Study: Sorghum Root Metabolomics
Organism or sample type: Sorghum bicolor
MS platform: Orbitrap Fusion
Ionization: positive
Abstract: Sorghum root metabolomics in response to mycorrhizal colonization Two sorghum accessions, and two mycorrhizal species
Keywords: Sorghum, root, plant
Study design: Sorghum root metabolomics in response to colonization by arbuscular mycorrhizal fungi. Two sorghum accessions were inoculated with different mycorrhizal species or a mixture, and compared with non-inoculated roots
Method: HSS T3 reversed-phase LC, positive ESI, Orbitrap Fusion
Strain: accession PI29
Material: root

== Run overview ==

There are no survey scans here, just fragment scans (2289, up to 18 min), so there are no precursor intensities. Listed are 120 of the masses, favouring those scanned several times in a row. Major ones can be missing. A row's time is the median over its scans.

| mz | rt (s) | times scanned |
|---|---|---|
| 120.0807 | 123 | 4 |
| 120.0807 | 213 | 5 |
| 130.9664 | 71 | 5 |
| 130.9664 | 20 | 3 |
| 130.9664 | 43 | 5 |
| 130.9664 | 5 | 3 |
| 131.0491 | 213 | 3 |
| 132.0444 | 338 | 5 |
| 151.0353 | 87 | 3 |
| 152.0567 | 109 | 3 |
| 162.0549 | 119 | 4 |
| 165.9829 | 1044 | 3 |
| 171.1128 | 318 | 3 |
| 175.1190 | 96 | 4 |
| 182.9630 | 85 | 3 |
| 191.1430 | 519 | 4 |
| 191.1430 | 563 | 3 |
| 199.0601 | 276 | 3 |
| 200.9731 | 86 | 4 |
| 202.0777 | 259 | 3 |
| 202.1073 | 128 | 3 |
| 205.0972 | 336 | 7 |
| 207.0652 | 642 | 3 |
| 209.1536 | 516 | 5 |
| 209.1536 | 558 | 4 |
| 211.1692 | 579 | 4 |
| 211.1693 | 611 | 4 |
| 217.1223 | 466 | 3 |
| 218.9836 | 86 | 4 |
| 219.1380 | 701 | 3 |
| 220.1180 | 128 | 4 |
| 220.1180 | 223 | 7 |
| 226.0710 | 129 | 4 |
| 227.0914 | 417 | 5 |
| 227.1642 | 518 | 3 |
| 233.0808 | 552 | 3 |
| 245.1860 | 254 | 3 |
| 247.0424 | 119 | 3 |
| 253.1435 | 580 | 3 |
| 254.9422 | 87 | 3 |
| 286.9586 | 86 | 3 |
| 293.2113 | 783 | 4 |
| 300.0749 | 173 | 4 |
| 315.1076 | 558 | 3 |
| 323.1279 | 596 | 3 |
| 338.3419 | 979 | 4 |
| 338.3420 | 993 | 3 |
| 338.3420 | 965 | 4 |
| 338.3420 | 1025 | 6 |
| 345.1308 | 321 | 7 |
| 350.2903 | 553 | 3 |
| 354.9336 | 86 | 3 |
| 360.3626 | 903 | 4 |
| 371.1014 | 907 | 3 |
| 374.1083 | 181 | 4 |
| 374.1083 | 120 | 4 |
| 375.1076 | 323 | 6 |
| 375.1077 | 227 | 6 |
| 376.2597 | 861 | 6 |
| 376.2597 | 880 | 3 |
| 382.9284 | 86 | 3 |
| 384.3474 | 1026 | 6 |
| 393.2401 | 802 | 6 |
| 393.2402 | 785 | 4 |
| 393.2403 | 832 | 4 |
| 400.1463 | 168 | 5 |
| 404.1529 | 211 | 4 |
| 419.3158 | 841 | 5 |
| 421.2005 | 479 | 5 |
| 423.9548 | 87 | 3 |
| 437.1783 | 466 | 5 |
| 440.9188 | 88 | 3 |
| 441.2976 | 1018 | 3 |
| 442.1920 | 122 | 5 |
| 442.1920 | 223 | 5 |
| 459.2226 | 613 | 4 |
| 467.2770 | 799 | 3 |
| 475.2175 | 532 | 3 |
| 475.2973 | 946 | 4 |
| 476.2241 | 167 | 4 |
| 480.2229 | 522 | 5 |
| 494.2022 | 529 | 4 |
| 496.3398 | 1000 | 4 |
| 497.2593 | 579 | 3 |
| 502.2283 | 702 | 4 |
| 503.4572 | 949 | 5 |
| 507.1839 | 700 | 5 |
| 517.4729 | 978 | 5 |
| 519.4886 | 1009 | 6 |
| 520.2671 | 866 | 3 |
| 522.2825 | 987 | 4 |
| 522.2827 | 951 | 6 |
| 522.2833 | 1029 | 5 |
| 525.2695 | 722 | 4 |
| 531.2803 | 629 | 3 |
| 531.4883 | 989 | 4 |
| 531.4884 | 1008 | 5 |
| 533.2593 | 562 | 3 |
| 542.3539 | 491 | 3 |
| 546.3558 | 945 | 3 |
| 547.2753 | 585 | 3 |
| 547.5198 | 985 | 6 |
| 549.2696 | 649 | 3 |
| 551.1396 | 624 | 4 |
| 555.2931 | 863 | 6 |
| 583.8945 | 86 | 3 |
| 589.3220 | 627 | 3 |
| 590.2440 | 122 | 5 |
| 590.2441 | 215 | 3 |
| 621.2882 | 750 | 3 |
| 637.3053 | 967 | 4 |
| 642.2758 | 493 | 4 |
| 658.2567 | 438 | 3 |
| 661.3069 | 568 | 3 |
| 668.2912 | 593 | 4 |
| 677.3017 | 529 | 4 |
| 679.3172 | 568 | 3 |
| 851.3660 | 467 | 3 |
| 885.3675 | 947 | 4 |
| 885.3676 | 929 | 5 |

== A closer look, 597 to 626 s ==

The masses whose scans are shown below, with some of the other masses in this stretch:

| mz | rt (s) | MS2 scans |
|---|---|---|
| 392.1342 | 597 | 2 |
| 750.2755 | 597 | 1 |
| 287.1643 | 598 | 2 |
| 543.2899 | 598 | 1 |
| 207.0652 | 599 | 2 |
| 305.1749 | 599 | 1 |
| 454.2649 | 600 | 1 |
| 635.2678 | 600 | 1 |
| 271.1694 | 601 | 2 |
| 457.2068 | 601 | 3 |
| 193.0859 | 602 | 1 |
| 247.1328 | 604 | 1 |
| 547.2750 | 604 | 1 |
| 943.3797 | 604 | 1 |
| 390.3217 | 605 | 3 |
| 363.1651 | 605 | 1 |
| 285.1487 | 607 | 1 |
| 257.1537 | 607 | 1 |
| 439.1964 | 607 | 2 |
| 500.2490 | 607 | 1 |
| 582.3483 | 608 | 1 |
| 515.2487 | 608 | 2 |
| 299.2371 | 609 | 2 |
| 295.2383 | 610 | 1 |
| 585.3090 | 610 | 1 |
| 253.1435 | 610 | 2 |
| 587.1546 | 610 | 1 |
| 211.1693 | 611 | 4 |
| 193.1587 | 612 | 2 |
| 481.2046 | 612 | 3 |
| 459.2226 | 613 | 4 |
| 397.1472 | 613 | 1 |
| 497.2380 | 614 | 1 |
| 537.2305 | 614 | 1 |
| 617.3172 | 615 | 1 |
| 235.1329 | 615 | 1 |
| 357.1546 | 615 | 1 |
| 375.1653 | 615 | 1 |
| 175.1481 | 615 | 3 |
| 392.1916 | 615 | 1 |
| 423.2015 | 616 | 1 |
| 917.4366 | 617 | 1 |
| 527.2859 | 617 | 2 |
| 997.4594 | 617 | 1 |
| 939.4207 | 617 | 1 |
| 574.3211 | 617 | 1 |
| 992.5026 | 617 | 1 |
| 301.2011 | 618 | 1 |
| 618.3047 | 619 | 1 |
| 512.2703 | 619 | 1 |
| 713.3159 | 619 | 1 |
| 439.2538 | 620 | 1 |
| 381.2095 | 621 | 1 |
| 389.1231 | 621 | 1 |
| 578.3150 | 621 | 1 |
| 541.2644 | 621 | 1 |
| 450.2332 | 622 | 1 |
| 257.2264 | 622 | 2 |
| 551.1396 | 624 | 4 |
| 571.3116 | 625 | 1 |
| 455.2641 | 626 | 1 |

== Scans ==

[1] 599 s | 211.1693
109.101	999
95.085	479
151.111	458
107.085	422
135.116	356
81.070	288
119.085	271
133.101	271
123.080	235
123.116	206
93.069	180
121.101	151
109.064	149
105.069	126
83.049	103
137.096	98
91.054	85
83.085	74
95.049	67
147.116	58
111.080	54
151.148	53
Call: The ion is C13H23O2+. (p = 1.00).
Assigned peaks: 81.070 = C6H9+ loss of C7H14O2; 83.049 = C5H7O+ loss of C8H16O; 83.085 = C6H11+ loss of C7H12O2; 91.054 = C7H7+; 93.069 = C7H9+ loss of C6H14O2; 95.049 = C6H7O+ loss of C7H16O; 95.085 = C7H11+ loss of C6H12O2; 105.069 = C8H9+; 107.085 = C8H11+ loss of C5H12O2; 109.064 = C7H9O+ loss of C6H14O; 109.101 = C8H13+ loss of C5H10O2; 111.080 = C7H11O+ loss of C6H12O; 121.101 = C9H13+ loss of C4H10O2; 123.080 = C8H11O+ loss of C5H12O; 123.116 = C9H15+ loss of C4H8O2; 133.101 = C10H13+; 135.116 = C10H15+ loss of C3H8O2; 137.096 = C9H13O+ loss of C4H10O; 147.116 = C11H15+; 151.111 = C10H15O+ loss of C3H8O; 151.148 = C11H19+ loss of C2H4O2

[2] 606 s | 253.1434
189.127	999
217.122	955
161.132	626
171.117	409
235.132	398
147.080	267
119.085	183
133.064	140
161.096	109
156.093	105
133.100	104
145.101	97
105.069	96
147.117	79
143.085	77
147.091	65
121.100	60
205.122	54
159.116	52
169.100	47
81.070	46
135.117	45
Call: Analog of Zaluzanin C, 15-hydroxy (C=C1C(=O)OC2C1CCC(=C)C1CC(O)C(CO)C12); mass difference -12.0000, -C. So [M+H]+ of C14H20O4. The link is tentative.
Assigned peaks: 81.070 = C6H9+ loss of C8H12O4; 105.069 = C8H9+ loss of C6H12O4; 119.085 = C9H11+ loss of C5H10O4; 121.100 = C9H13+ loss of C5H8O4; 133.100 = C10H13+ loss of C4H8O4; 135.117 = C10H15+ loss of C4H6O4; 143.085 = C11H11+; 145.101 = C11H13+ loss of C3H8O4; 147.080 = C10H11O+ loss of C4H10O3; 147.117 = C11H15+ loss of C3H6O4; 159.116 = C12H15+ loss of C2H6O4; 161.096 = C11H13O+ loss of C3H8O3; 161.132 = C12H17+ loss of C2H4O4; 169.100 = C13H13+; 171.117 = C13H15+; 189.127 = C13H17O+ loss of CH2O2 + H2O; 205.122 = C13H17O2+ loss of CH4O2; 217.122 = C14H17O2+ loss of 2 H2O; 235.132 = C14H19O3+ loss of H2O

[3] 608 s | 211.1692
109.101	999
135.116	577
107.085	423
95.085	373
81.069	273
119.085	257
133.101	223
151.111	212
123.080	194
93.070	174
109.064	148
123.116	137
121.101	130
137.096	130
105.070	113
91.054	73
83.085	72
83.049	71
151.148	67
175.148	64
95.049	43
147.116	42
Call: The ion is C13H23O2+. (p = 1.00).
Assigned peaks: 81.069 = C6H9+ loss of C7H14O2; 83.049 = C5H7O+ loss of C8H16O; 83.085 = C6H11+ loss of C7H12O2; 91.054 = C7H7+; 93.070 = C7H9+ loss of C6H14O2; 95.049 = C6H7O+ loss of C7H16O; 95.085 = C7H11+ loss of C6H12O2; 105.070 = C8H9+; 107.085 = C8H11+ loss of C5H12O2; 109.064 = C7H9O+ loss of C6H14O; 109.101 = C8H13+ loss of C5H10O2; 121.101 = C9H13+ loss of C4H10O2; 123.080 = C8H11O+ loss of C5H12O; 123.116 = C9H15+ loss of C4H8O2; 133.101 = C10H13+; 135.116 = C10H15+ loss of C3H8O2; 137.096 = C9H13O+ loss of C4H10O; 147.116 = C11H15+; 151.111 = C10H15O+ loss of C3H8O; 151.148 = C11H19+ loss of C2H4O2; 175.148 = C13H19+ loss of 2 H2O

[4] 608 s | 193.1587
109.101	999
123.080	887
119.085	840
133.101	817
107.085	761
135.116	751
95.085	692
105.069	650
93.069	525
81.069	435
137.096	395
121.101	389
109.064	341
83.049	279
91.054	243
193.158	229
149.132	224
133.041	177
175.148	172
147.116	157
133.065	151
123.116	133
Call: The ion is C13H21O+. (p = 1.00).
Assigned peaks: 81.069 = C6H9+ loss of C7H12O; 83.049 = C5H7O+ loss of C8H14; 91.054 = C7H7+ loss of C6H14O; 93.069 = C7H9+ loss of C6H12O; 95.085 = C7H11+ loss of C6H10O; 105.069 = C8H9+ loss of C5H12O; 107.085 = C8H11+ loss of C5H10O; 109.064 = C7H9O+ loss of C6H12; 109.101 = C8H13+ loss of C5H8O; 119.085 = C9H11+ loss of C4H10O; 121.101 = C9H13+ loss of C4H8O; 123.080 = C8H11O+ loss of C5H10; 123.116 = C9H15+ loss of C4H6O; 133.101 = C10H13+ loss of C3H8O; 135.116 = C10H15+ loss of C3H6O; 137.096 = C9H13O+ loss of C4H8; 147.116 = C11H15+ loss of C2H6O; 149.132 = C11H17+ loss of C2H4O; 175.148 = C13H19+ loss of H2O; 193.158 = C13H21O+ (precursor)

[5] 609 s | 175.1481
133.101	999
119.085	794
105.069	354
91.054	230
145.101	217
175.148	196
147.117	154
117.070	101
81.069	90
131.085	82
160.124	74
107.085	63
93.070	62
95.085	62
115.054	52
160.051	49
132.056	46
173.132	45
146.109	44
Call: The ion is C13H19+. (p = 1.00).
Assigned peaks: 81.069 = C6H9+ loss of C7H10; 91.054 = C7H7+ loss of C6H12; 93.070 = C7H9+ loss of C6H10; 95.085 = C7H11+ loss of C6H8; 105.069 = C8H9+ loss of C5H10; 107.085 = C8H11+ loss of C5H8; 117.070 = C9H9+ loss of C4H10; 119.085 = C9H11+ loss of C4H8; 131.085 = C10H11+ loss of C3H8; 133.101 = C10H13+ loss of C3H6; 145.101 = C11H13+ loss of C2H6; 147.117 = C11H15+ loss of C2H4; 175.148 = C13H19+ (precursor)

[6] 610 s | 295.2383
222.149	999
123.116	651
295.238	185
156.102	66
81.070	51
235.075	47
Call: Likely formula C17H30N2O2 ([M+H]+, ion C17H31N2O2+). (p = 0.99).
Assigned peaks: 81.070 = C6H9+; 123.116 = C9H15+ loss of C8H16N2O2; 156.102 = C8H14NO2+ loss of C9H17N; 222.149 = C13H20NO2+ loss of C4H11N; 295.238 = C17H31N2O2+ (precursor)
Chance of each structure for C17H30N2O2 [M+H]+: 7% CC1(C)CC(N2C(=O)CC(C(C)(C)C)C2=O)CC(C)(C)N1; 5% CCC(C)C1CC(=O)N(C2CC(C)(C)NC(C)(C)C2)C1=O; 4% CCCCC1CC(=O)N(C2CC(C)(C)NC(C)(C)C2)C1=O; 3% CC(C)CC1CC(=O)N(C2CC(C)(C)NC(C)(C)C2)C1=O; 81% not listed

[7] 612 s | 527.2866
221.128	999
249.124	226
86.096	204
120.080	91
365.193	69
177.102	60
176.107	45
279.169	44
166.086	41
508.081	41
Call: Likely formula C28H38N4O6 ([M+H]+, ion C28H39N4O6+). (p = 0.98). Class: Polypeptides.
Assigned peaks: 86.096 = C5H12N+; 120.080 = C8H10N+; 166.086 = C9H12NO2+; 176.107 = C11H14NO+; 177.102 = C10H13N2O+; 221.128 = C12H17N2O2+; 279.169 = C15H23N2O3+
Chance of each structure for C28H38N4O6 [M+H]+: 9% CC(C)CC(NC(=O)C(Cc1ccccc1)NC(=O)C(N)C(C)O)C(=O)NC(Cc1ccccc1)C(=O)O (in silico); 8% CCC(C)C(NC(=O)C(Cc1ccccc1)NC(=O)C(N)C(C)O)C(=O)NC(Cc1ccccc1)C(=O)O (in silico); 83% not listed

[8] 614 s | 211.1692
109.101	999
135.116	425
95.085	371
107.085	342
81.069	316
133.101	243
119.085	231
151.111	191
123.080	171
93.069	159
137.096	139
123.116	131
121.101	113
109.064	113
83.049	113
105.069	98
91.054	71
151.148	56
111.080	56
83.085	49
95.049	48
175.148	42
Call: The ion is C13H23O2+. (p = 1.00).
Assigned peaks: 81.069 = C6H9+ loss of C7H14O2; 83.049 = C5H7O+ loss of C8H16O; 83.085 = C6H11+ loss of C7H12O2; 91.054 = C7H7+; 93.069 = C7H9+ loss of C6H14O2; 95.049 = C6H7O+ loss of C7H16O; 95.085 = C7H11+ loss of C6H12O2; 105.069 = C8H9+; 107.085 = C8H11+ loss of C5H12O2; 109.064 = C7H9O+ loss of C6H14O; 109.101 = C8H13+ loss of C5H10O2; 111.080 = C7H11O+ loss of C6H12O; 121.101 = C9H13+ loss of C4H10O2; 123.080 = C8H11O+ loss of C5H12O; 123.116 = C9H15+ loss of C4H8O2; 133.101 = C10H13+; 135.116 = C10H15+ loss of C3H8O2; 137.096 = C9H13O+ loss of C4H10O; 151.111 = C10H15O+ loss of C3H8O; 151.148 = C11H19+ loss of C2H4O2; 175.148 = C13H19+ loss of 2 H2O

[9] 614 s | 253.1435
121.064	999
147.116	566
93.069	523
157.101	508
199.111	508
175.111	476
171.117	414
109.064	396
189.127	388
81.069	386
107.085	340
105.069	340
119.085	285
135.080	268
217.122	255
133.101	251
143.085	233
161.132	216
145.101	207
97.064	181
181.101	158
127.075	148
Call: The ion is C14H21O4+. (p = 1.00).
Assigned peaks: 81.069 = C6H9+ loss of C8H12O4; 93.069 = C7H9+ loss of C7H12O4; 97.064 = C6H9O+ loss of C8H12O3; 105.069 = C8H9+ loss of C6H12O4; 107.085 = C8H11+ loss of C6H10O4; 109.064 = C7H9O+ loss of C7H12O3; 119.085 = C9H11+ loss of C5H10O4; 121.064 = C8H9O+ loss of C6H12O3; 127.075 = C7H11O2+ loss of C7H10O2; 133.101 = C10H13+ loss of C4H8O4; 135.080 = C9H11O+ loss of C5H10O3; 143.085 = C11H11+; 145.101 = C11H13+ loss of C3H8O4; 147.116 = C11H15+ loss of C3H6O4; 157.101 = C12H13+; 161.132 = C12H17+ loss of C2H4O4; 171.117 = C13H15+; 175.111 = C12H15O+ loss of C2H6O3; 181.101 = C14H13+; 189.127 = C13H17O+ loss of CH2O2 + H2O; 199.111 = C14H15O+ loss of 3 H2O; 217.122 = C14H17O2+ loss of 2 H2O

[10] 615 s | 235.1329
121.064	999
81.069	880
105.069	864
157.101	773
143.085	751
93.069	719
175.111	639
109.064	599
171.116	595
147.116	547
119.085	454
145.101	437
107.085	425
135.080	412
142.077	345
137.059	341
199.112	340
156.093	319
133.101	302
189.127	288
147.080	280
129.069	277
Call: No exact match. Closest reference: 4-Androsten-11beta-ol-3,17-dione, CC12CC(O)C3C(CCC4=CC(=O)CCC43C)C1CCC2=O ([M+H]+ 303.1955), shifted by -68.0626 (-C5H8). Ion C14H19O3+, neutral C14H18O3. The link is tentative.
Assigned peaks: 81.069 = C6H9+ loss of C8H10O3; 93.069 = C7H9+ loss of C7H10O3; 105.069 = C8H9+ loss of C6H10O3; 107.085 = C8H11+ loss of C6H8O3; 109.064 = C7H9O+ loss of C7H10O2; 119.085 = C9H11+ loss of C5H8O3; 121.064 = C8H9O+ loss of C6H10O2; 129.069 = C10H9+ loss of C4H10O3; 133.101 = C10H13+ loss of C4H6O3; 135.080 = C9H11O+ loss of C5H8O2; 143.085 = C11H11+ loss of C3H8O3; 145.101 = C11H13+ loss of C3H6O3; 147.080 = C10H11O+ loss of C4H8O2; 147.116 = C11H15+ loss of C3H4O3; 157.101 = C12H13+ loss of C2H6O3; 171.116 = C13H15+ loss of CH2O2 + H2O; 175.111 = C12H15O+ loss of C2H4O2; 189.127 = C13H17O+ loss of CH2O2

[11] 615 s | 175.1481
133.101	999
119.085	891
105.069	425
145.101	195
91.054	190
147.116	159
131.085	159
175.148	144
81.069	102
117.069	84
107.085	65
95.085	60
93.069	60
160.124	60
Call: The ion is C13H19+. (p = 1.00).
Assigned peaks: 81.069 = C6H9+ loss of C7H10; 91.054 = C7H7+ loss of C6H12; 93.069 = C7H9+ loss of C6H10; 95.085 = C7H11+ loss of C6H8; 105.069 = C8H9+ loss of C5H10; 107.085 = C8H11+ loss of C5H8; 117.069 = C9H9+ loss of C4H10; 119.085 = C9H11+ loss of C4H8; 131.085 = C10H11+ loss of C3H8; 133.101 = C10H13+ loss of C3H6; 145.101 = C11H13+ loss of C2H6; 147.116 = C11H15+ loss of C2H4; 175.148 = C13H19+ (precursor)

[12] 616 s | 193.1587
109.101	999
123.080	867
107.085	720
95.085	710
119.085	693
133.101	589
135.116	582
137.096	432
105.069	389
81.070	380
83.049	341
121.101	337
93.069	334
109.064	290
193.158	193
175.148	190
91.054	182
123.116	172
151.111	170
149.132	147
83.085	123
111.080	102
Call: The ion is C13H21O+. (p = 1.00).
Assigned peaks: 81.070 = C6H9+ loss of C7H12O; 83.049 = C5H7O+ loss of C8H14; 83.085 = C6H11+ loss of C7H10O; 91.054 = C7H7+ loss of C6H14O; 93.069 = C7H9+ loss of C6H12O; 95.085 = C7H11+ loss of C6H10O; 105.069 = C8H9+ loss of C5H12O; 107.085 = C8H11+ loss of C5H10O; 109.064 = C7H9O+ loss of C6H12; 109.101 = C8H13+ loss of C5H8O; 111.080 = C7H11O+ loss of C6H10; 119.085 = C9H11+ loss of C4H10O; 121.101 = C9H13+ loss of C4H8O; 123.080 = C8H11O+ loss of C5H10; 123.116 = C9H15+ loss of C4H6O; 133.101 = C10H13+ loss of C3H8O; 135.116 = C10H15+ loss of C3H6O; 137.096 = C9H13O+ loss of C4H8; 149.132 = C11H17+ loss of C2H4O; 151.111 = C10H15O+ loss of C3H6; 175.148 = C13H19+ loss of H2O; 193.158 = C13H21O+ (precursor)

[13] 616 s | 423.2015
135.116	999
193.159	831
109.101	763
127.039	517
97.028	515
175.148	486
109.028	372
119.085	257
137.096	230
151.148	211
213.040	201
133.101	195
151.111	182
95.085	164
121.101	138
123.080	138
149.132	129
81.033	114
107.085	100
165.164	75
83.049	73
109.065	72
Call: The ion is C22H31O8+. (p = 0.99).
Assigned peaks: 81.033 = C5H5O+; 83.049 = C5H7O+; 95.085 = C7H11+; 97.028 = C5H5O2+; 107.085 = C8H11+; 109.028 = C6H5O2+; 109.065 = C7H9O+; 109.101 = C8H13+; 119.085 = C9H11+; 121.101 = C9H13+; 123.080 = C8H11O+; 127.039 = C6H7O3+; 133.101 = C10H13+; 135.116 = C10H15+; 137.096 = C9H13O+; 149.132 = C11H17+; 151.111 = C10H15O+; 151.148 = C11H19+; 165.164 = C12H21+; 175.148 = C13H19+; 193.159 = C13H21O+; 213.040 = C9H9O6+

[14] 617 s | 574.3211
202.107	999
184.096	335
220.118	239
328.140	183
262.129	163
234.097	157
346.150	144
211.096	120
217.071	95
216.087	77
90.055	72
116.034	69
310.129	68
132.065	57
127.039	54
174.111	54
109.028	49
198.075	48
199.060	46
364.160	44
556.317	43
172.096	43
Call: By mass alone: 132.065 C5H10NO3+, 127.039 C6H7O3+, 116.034 C4H6NO3+, 90.055 C3H8NO2+.

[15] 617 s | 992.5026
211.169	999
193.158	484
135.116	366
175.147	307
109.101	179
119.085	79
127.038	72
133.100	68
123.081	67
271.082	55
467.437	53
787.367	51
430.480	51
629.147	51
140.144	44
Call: By mass alone: 135.116 C10H15+, 127.038 C6H7O3+, 119.085 C9H11+, 109.101 C8H13+.

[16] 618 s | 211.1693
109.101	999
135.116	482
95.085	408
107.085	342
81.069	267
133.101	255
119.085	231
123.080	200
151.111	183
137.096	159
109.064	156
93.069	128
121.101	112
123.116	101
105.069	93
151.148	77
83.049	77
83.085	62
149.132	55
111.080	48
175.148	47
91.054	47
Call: The ion is C13H23O2+. (p = 1.00).
Assigned peaks: 81.069 = C6H9+ loss of C7H14O2; 83.049 = C5H7O+ loss of C8H16O; 83.085 = C6H11+ loss of C7H12O2; 91.054 = C7H7+; 93.069 = C7H9+ loss of C6H14O2; 95.085 = C7H11+ loss of C6H12O2; 105.069 = C8H9+; 107.085 = C8H11+ loss of C5H12O2; 109.064 = C7H9O+ loss of C6H14O; 109.101 = C8H13+ loss of C5H10O2; 111.080 = C7H11O+ loss of C6H12O; 121.101 = C9H13+ loss of C4H10O2; 123.080 = C8H11O+ loss of C5H12O; 123.116 = C9H15+ loss of C4H8O2; 133.101 = C10H13+; 135.116 = C10H15+ loss of C3H8O2; 137.096 = C9H13O+ loss of C4H10O; 149.132 = C11H17+ loss of C2H6O2; 151.111 = C10H15O+ loss of C3H8O; 151.148 = C11H19+ loss of C2H4O2; 175.148 = C13H19+ loss of 2 H2O

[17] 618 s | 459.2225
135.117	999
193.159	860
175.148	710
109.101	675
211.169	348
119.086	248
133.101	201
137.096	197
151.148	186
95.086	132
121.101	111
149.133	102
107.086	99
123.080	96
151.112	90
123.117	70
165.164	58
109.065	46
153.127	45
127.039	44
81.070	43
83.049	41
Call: [M+H]+ of C22H34O10; a weak lead is CC1=CC(=O)CC(C)(C)C1CCC(C)OC1OC(COC(=O)CC(=O)O)C(O)C(O)C1O or something close to it. (p = 0.69).
Assigned peaks: 81.070 = C6H9+; 83.049 = C5H7O+; 95.086 = C7H11+; 107.086 = C8H11+; 109.065 = C7H9O+; 109.101 = C8H13+; 119.086 = C9H11+; 121.101 = C9H13+; 123.080 = C8H11O+; 123.117 = C9H15+; 127.039 = C6H7O3+; 133.101 = C10H13+; 135.117 = C10H15+; 137.096 = C9H13O+; 149.133 = C11H17+; 151.112 = C10H15O+; 151.148 = C11H19+; 153.127 = C10H17O+; 165.164 = C12H21+; 175.148 = C13H19+; 193.159 = C13H21O+; 211.169 = C13H23O2+

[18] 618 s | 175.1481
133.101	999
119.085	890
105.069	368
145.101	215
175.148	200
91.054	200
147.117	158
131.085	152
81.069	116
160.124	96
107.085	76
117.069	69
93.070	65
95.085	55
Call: The ion is C13H19+. (p = 1.00).
Assigned peaks: 81.069 = C6H9+ loss of C7H10; 91.054 = C7H7+ loss of C6H12; 93.070 = C7H9+ loss of C6H10; 95.085 = C7H11+ loss of C6H8; 105.069 = C8H9+ loss of C5H10; 107.085 = C8H11+ loss of C5H8; 117.069 = C9H9+ loss of C4H10; 119.085 = C9H11+ loss of C4H8; 131.085 = C10H11+ loss of C3H8; 133.101 = C10H13+ loss of C3H6; 145.101 = C11H13+ loss of C2H6; 147.117 = C11H15+ loss of C2H4; 175.148 = C13H19+ (precursor)

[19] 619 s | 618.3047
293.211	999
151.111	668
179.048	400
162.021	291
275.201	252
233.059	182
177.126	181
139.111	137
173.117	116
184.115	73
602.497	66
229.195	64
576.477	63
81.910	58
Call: Likely formula C28H47N3O10S ([M+H]+, ion C28H48N3O10S+). (p = 0.93). Class: Carboxylic acids and derivatives.
Assigned peaks: 139.111 = C9H15O+; 151.111 = C10H15O+; 162.021 = C5H8NO3S+; 173.117 = C9H17O3+; 177.126 = C12H17O+; 184.115 = C10H18NS+; 293.211 = C18H29O3+
Chance of each structure for C28H47N3O10S [M+H]+: 13% CCCCCC(=O)C=CC(SCC(NC(=O)CCC(N)C(=O)O)C(=O)NCC(=O)O)C(O)CCCCCCCC(=O)O (in silico); 3% CCCCCC(=O)CC(SCC(NC(=O)CCC(N)C(=O)O)C(=O)NCC(=O)O)C1OC1CCCCCCCC(=O)O (in silico); 84% not listed

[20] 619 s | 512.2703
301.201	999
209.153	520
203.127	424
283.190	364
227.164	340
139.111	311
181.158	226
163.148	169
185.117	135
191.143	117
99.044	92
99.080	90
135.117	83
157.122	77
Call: By mass alone: 163.148 C12H19+, 157.122 C9H17O2+, 139.111 C9H15O+, 135.117 C10H15+, 99.080 C6H11O+, 99.044 C5H7O2+.

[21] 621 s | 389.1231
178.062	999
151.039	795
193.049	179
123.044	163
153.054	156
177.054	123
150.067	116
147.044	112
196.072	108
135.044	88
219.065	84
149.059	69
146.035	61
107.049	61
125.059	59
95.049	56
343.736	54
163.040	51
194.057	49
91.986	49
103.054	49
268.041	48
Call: Likely formula C20H20O8 ([M+H]+, ion C20H21O8+). (p = 0.85).
Assigned peaks: 95.049 = C6H7O+; 103.054 = C8H7+; 107.049 = C7H7O+; 123.044 = C7H7O2+; 125.059 = C7H9O2+; 135.044 = C8H7O2+; 147.044 = C9H7O2+; 149.059 = C9H9O2+; 150.067 = C9H10O2+•; 151.039 = C8H7O3+; 153.054 = C8H9O3+; 177.054 = C10H9O3+; 178.062 = C10H10O3+•; 193.049 = C10H9O4+ loss of C10H12O4; 196.072 = C10H12O4+•; 219.065 = C12H11O4+ loss of C8H10O4
Chance of each structure for C20H20O8 [M+H]+: 14% COc1cc(C2Oc3cc(C=CC=O)cc(OC)c3OC2CO)cc(O)c1O; 86% not listed

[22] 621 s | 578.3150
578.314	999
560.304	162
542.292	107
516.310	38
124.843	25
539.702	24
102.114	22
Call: Precursor ion composition C31H50NO5P2+; no structure assigned.
Assigned peaks: 542.292 = C31H46NO3P2+ loss of 2 H2O; 560.304 = C31H48NO4P2+ loss of H2O; 578.314 = C31H50NO5P2+ (precursor)

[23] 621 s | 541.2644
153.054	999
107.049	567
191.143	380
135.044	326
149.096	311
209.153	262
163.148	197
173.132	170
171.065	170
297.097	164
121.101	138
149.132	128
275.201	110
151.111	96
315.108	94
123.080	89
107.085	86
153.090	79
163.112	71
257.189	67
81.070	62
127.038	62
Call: The ion is C27H41O11+. (p = 0.98).
Assigned peaks: 81.070 = C6H9+; 107.049 = C7H7O+; 107.085 = C8H11+; 121.101 = C9H13+; 123.080 = C8H11O+; 127.038 = C6H7O3+; 135.044 = C8H7O2+; 149.096 = C10H13O+; 149.132 = C11H17+; 151.111 = C10H15O+; 153.054 = C8H9O3+; 153.090 = C9H13O2+; 163.112 = C11H15O+; 163.148 = C12H19+; 171.065 = C8H11O4+; 173.132 = C13H17+; 191.143 = C13H19O+; 209.153 = C13H21O2+; 257.189 = C18H25O+

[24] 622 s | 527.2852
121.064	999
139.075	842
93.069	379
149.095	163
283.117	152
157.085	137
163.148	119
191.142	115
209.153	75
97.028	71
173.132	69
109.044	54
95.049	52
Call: The ion is C27H43O10+. (p = 0.95).
Assigned peaks: 93.069 = C7H9+; 95.049 = C6H7O+; 97.028 = C5H5O2+; 121.064 = C8H9O+; 139.075 = C8H11O2+; 149.095 = C10H13O+; 157.085 = C8H13O3+; 163.148 = C12H19+; 173.132 = C13H17+; 191.142 = C13H19O+; 209.153 = C13H21O2+; 283.117 = C14H19O6+

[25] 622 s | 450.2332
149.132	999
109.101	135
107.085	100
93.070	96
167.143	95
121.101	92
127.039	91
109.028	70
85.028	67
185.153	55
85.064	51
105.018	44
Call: Likely formula C20H32O10 ([M+NH4]+, ion C20H36NO10+). (p = 0.98).
Assigned peaks: 85.028 = C4H5O2+; 85.064 = C5H9O+; 93.070 = C7H9+; 105.018 = C3H5O4+; 107.085 = C8H11+; 109.028 = C6H5O2+; 109.101 = C8H13+; 121.101 = C9H13+; 127.039 = C6H7O3+; 149.132 = C11H17+; 167.143 = C11H19O+; 185.153 = C11H21O2+

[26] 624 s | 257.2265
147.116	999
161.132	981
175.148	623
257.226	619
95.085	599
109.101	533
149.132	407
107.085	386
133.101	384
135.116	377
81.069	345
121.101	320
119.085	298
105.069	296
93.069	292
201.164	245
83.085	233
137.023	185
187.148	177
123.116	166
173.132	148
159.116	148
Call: The ion is C19H29+. (p = 1.00). Class: Steroids and steroid derivatives.
Assigned peaks: 81.069 = C6H9+ loss of C13H20; 83.085 = C6H11+ loss of C13H18; 93.069 = C7H9+ loss of C12H20; 95.085 = C7H11+ loss of C12H18; 105.069 = C8H9+ loss of C11H20; 107.085 = C8H11+ loss of C11H18; 109.101 = C8H13+ loss of C11H16; 119.085 = C9H11+ loss of C10H18; 121.101 = C9H13+ loss of C10H16; 123.116 = C9H15+ loss of C10H14; 133.101 = C10H13+ loss of C9H16; 135.116 = C10H15+ loss of C9H14; 147.116 = C11H15+ loss of C8H14; 149.132 = C11H17+ loss of C8H12; 159.116 = C12H15+ loss of C7H14; 161.132 = C12H17+ loss of C7H12; 173.132 = C13H17+ loss of C6H12; 175.148 = C13H19+ loss of C6H10; 187.148 = C14H19+ loss of C5H10; 201.164 = C15H21+ loss of C4H8; 257.226 = C19H29+ (precursor)
Chance of each structure: 17% Androstane-3,17-diol, CC12CCC3C(CCC4CC(O)CCC43C)C1CCC2O as [M+H-2H2O]+; 9% CC12CCCC1C1CC=C3CC(O)CCC3(C)C1CC2 as [M+H-H2O]+; 9% CC12CCCC=C1CCC1C2CCC2(C)C(O)CCC12 as [M+H-H2O]+; 65% not listed

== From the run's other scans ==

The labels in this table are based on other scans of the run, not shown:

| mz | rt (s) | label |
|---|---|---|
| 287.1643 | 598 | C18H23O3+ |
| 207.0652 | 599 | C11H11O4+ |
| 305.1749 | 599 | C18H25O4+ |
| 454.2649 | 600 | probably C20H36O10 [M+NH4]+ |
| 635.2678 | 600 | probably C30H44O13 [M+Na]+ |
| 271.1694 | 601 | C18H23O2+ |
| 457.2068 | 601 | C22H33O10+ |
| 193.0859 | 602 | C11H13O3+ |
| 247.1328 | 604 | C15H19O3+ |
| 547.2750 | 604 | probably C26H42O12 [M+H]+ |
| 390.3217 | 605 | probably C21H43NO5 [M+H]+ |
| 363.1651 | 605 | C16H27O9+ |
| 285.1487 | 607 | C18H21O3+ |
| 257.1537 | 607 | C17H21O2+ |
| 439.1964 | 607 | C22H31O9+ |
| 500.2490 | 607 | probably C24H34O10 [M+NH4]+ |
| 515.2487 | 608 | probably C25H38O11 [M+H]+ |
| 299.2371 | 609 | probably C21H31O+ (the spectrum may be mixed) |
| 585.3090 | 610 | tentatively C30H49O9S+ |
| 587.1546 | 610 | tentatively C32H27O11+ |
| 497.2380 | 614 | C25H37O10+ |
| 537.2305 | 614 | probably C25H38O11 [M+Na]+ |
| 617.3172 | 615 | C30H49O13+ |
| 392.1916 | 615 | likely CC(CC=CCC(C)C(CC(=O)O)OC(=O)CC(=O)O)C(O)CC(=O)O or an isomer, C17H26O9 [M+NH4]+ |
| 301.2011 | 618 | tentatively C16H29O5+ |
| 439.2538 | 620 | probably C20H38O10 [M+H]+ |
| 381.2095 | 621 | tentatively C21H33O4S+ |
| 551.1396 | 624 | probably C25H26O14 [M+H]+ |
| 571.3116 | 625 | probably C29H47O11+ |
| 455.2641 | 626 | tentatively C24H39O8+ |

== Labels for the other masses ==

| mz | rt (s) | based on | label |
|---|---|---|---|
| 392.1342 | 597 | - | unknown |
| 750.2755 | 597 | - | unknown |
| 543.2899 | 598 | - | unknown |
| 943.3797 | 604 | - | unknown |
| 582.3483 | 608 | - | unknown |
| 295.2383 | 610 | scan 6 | probably C17H30N2O2 [M+H]+ |
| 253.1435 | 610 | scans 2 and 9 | probably C14H20O4 [M+H]+ |
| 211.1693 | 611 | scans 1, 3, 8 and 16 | C13H23O2+ |
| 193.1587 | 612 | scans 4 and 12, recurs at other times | C13H21O+ (perhaps background, or a peak's tail) |
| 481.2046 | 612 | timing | probably [M+Na]+ of the molecule that gives 459.2226 (C22H34O10) |
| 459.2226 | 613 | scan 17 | tentatively CC1=CC(=O)CC(C)(C)C1CCC(C)OC1OC(COC(=O)CC(=O)O)C(O)C(O)C1O or an isomer, C22H34O10 [M+H]+ |
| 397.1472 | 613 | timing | probably [M+Na]+ of the molecule that gives 392.1916 (C17H26O9) |
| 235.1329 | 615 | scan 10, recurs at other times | probably C14H18O3 [M+H]+ (perhaps background, or a peak's tail) |
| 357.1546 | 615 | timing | probably [M+H-H2O]+ of the molecule that gives 392.1916 (C17H26O9) |
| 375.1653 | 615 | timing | probably [M+H]+ of the molecule that gives 392.1916 (C17H26O9) |
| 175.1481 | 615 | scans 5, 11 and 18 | C13H19+ |
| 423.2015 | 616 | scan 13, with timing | probably [M+H-2H2O]+ of the molecule that gives 459.2226 (C22H34O10) |
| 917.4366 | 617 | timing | probably [2M+H]+ of the molecule that gives 459.2226 (C22H34O10) |
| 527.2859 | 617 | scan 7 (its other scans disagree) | probably C28H38N4O6 [M+H]+ |
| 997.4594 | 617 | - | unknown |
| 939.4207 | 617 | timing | probably [2M+Na]+ of the molecule that gives 459.2226 (C22H34O10) |
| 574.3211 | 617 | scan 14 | unknown |
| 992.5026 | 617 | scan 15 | unknown |
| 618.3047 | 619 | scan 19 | probably C28H47N3O10S [M+H]+ |
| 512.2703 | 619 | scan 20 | unknown |
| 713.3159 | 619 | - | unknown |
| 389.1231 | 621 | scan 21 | probably C20H20O8 [M+H]+ |
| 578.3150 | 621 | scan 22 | C31H50NO5P2+ |
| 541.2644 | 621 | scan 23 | C27H41O11+ |
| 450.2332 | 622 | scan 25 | probably C20H32O10 [M+NH4]+ |
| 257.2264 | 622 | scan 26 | C19H29+ |

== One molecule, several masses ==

- At 613 s, 5 masses probably come from one molecule, tentatively CC1=CC(=O)CC(C)(C)C1CCC(C)OC1OC(COC(=O)CC(=O)O)C(O)C(O)C1O or an isomer (C22H34O10): 459.2226 [M+H]+, 481.2046 [M+Na]+, 423.2015 [M+H-2H2O]+, 917.4366 [2M+H]+ and 939.4207 [2M+Na]+.
- At 615 s, 4 masses probably come from one molecule, likely CC(CC=CCC(C)C(CC(=O)O)OC(=O)CC(=O)O)C(O)CC(=O)O or an isomer (C17H26O9): 392.1916 [M+NH4]+, 375.1653 [M+H]+, 397.1472 [M+Na]+ and 357.1546 [M+H-H2O]+.